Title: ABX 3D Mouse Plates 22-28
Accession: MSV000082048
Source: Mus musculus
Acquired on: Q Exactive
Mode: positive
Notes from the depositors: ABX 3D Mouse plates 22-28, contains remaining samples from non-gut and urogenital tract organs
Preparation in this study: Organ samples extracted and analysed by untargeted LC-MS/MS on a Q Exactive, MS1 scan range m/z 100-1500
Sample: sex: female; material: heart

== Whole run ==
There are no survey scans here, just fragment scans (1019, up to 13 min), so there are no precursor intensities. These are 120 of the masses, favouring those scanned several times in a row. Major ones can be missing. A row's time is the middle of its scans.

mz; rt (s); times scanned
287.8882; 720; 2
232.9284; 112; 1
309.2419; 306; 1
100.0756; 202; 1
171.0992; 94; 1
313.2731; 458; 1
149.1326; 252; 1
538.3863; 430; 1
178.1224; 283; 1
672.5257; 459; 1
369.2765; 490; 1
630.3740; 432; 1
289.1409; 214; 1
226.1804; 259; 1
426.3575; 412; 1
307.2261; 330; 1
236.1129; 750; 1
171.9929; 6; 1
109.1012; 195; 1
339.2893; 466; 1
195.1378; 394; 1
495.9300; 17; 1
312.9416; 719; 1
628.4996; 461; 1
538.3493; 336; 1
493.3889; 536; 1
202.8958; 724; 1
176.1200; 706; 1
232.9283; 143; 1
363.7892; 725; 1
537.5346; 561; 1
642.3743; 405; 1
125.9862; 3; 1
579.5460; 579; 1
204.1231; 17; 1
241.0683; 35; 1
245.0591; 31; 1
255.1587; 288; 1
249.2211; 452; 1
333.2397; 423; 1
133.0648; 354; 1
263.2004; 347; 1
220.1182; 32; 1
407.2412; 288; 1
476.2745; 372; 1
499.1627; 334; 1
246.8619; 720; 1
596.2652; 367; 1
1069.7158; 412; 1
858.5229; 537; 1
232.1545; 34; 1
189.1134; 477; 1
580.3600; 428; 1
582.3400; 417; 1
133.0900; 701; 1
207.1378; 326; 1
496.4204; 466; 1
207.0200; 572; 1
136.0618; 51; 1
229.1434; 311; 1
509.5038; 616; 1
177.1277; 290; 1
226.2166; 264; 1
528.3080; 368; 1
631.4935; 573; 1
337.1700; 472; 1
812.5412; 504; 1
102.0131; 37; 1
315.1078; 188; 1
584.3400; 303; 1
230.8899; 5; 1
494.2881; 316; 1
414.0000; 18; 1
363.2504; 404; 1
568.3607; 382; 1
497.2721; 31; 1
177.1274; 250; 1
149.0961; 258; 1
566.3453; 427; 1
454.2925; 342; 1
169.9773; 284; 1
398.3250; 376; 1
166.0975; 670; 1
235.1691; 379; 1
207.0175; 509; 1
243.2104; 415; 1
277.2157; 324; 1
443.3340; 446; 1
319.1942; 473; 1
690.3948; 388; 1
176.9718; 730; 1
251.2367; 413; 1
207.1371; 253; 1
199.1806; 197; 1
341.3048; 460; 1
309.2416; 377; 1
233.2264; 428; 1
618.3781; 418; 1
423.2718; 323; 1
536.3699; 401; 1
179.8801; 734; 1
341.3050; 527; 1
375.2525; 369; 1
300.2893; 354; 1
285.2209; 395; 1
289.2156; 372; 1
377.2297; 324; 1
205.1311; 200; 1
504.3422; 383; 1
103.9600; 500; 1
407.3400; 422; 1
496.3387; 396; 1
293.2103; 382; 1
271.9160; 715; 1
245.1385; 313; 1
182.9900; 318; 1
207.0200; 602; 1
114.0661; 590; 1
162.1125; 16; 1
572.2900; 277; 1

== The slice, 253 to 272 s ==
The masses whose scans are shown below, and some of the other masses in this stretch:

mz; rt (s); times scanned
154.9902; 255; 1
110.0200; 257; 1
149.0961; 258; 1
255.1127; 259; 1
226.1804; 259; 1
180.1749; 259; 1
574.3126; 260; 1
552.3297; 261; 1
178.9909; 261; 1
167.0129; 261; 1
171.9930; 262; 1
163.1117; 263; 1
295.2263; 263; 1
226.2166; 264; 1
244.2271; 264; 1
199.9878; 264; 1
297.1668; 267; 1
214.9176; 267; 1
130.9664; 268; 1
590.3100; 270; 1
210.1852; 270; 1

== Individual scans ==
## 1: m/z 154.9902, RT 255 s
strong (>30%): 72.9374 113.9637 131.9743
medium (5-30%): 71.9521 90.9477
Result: Reads as inorganic or metal-containing ion.

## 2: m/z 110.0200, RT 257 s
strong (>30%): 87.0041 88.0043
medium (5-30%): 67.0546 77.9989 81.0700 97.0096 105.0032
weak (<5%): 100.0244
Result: Reads as inorganic or metal-containing ion.

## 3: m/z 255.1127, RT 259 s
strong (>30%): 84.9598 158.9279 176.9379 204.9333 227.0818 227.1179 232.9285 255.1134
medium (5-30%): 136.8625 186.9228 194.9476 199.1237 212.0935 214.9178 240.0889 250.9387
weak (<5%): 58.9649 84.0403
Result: Ion formula C15H15N2O2+; adduct and structure open. This scan alone may not settle the call. Some main peaks are unassigned, so the spectrum may be mixed.

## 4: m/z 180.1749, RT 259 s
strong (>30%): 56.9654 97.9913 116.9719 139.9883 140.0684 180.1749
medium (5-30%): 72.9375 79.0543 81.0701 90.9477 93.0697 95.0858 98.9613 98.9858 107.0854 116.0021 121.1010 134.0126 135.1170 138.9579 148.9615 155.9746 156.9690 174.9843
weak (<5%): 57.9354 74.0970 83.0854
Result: Tentative composition C12H22N+. May be an in-source fragment. Some main peaks are unassigned, so the spectrum may be mixed.

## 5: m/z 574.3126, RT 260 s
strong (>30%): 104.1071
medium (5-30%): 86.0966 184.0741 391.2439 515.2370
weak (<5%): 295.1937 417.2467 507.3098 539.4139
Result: Tentatively the lipid LPC 18:2;O2 (C26H50NO9P, [M+Na]+).
Peak formulas, by exact mass:
m/z 515.2370 C23H41NaO9P+ (loss of C3H9N)
m/z 104.1071 C5H14NO+
m/z 86.0966 C5H12N+

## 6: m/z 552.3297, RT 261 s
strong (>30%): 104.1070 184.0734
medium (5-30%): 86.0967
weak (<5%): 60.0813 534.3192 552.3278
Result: Comes out with scan 5, and the two masses fit one molecule, C26H50NO9P, as [M+Na]+ there and [M+H]+ here. Tentatively the lipid LPC 18:2;O2 (C26H50NO9P, [M+H]+).
Peak formulas, by exact mass:
m/z 552.3278 C26H51NO9P+ (precursor)
m/z 534.3192 C26H49NO8P+ (loss of H2O)
m/z 184.0734 C5H15NO4P+
m/z 104.1070 C5H14NO+
m/z 86.0967 C5H12N+

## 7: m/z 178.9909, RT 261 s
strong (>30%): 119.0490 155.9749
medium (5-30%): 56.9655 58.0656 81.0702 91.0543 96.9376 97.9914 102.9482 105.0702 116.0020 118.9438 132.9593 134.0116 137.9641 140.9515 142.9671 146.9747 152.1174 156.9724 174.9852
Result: Reads as inorganic or metal-containing ion.

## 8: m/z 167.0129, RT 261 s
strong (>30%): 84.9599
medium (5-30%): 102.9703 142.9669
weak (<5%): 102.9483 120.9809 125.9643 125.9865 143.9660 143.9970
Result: Reads as inorganic or metal-containing ion.

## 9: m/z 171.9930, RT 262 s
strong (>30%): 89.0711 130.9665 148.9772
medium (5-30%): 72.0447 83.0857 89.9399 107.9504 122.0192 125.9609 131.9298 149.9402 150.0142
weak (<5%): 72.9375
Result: Reads as inorganic or metal-containing ion.

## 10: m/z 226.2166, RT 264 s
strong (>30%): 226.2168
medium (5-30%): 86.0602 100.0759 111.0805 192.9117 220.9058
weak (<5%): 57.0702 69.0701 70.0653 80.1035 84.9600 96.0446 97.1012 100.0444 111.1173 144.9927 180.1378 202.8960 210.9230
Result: Ion formula C14H28NO+; adduct and structure open. This scan alone may not settle the call.

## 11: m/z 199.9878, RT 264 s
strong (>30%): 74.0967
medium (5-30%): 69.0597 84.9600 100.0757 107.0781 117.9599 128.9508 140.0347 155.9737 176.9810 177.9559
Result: Reads as inorganic or metal-containing ion. This scan alone may not settle the call.

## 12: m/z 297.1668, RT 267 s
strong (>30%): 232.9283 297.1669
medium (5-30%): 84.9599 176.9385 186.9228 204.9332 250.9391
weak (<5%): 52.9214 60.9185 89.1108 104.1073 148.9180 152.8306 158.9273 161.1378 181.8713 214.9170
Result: Reads as inorganic or metal-containing ion.

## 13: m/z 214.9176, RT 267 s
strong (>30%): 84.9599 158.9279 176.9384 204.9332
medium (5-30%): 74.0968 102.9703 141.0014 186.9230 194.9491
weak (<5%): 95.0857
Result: Reads as inorganic or metal-containing ion.

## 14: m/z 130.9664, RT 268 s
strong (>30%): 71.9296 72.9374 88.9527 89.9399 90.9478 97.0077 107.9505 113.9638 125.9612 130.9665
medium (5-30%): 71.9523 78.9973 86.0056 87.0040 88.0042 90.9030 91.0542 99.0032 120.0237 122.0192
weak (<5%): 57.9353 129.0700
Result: Reads as inorganic or metal-containing ion.

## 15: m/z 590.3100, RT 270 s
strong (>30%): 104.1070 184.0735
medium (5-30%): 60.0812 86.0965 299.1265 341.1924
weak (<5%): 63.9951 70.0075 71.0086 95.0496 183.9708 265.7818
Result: Tentative composition C28H49NO10P+.
Peak formulas, by exact mass:
m/z 299.1265 C11H24O7P+
m/z 184.0735 C5H15NO4P+
m/z 104.1070 C5H14NO+
m/z 95.0496 C6H7O+
m/z 86.0965 C5H12N+
m/z 60.0812 C3H10N+

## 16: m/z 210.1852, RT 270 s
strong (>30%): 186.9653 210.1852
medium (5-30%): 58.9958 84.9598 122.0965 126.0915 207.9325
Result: Ion formula C13H24NO+; adduct and structure open. This scan alone may not settle the call.

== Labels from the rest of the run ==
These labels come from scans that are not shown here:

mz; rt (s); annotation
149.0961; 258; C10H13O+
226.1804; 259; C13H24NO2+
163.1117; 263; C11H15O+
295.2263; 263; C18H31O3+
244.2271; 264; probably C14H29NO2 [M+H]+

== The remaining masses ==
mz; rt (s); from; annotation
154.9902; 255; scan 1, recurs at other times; probably an inorganic or metal-containing ion (perhaps background, or a peak's tail)
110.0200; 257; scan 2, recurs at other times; probably an inorganic or metal-containing ion (perhaps background, or a peak's tail)
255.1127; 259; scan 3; probably C15H15N2O2+ (the spectrum may be mixed)
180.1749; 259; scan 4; tentatively C12H22N+ (the spectrum may be mixed)
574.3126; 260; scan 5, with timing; probably [M+Na]+ of the molecule that gives 552.3297 (tentatively LPC 18:2;O2)
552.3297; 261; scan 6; tentatively LPC 18:2;O2, C26H50NO9P [M+H]+
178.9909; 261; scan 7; probably an inorganic or metal-containing ion
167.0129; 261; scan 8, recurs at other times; probably an inorganic or metal-containing ion (perhaps background, or a peak's tail)
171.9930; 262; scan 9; probably an inorganic or metal-containing ion
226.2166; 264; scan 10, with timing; probably [M+H-H2O]+ of the molecule that gives 244.2271 (C14H29NO2)
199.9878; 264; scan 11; probably an inorganic or metal-containing ion
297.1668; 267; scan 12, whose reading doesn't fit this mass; unknown
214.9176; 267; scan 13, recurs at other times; probably an inorganic or metal-containing ion (perhaps background, or a peak's tail)
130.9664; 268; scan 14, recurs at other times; probably an inorganic or metal-containing ion (perhaps background, or a peak's tail)
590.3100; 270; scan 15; tentatively C28H49NO10P+
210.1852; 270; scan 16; probably C13H24NO+

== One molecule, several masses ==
- At 261 s, 2 masses probably come from one molecule, tentatively LPC 18:2;O2 (C26H50NO9P): 552.3297 [M+H]+ and 574.3126 [M+Na]+.
- At 264 s, 2 masses probably come from one molecule, C14H29NO2: 244.2271 [M+H]+ and 226.2166 [M+H-H2O]+.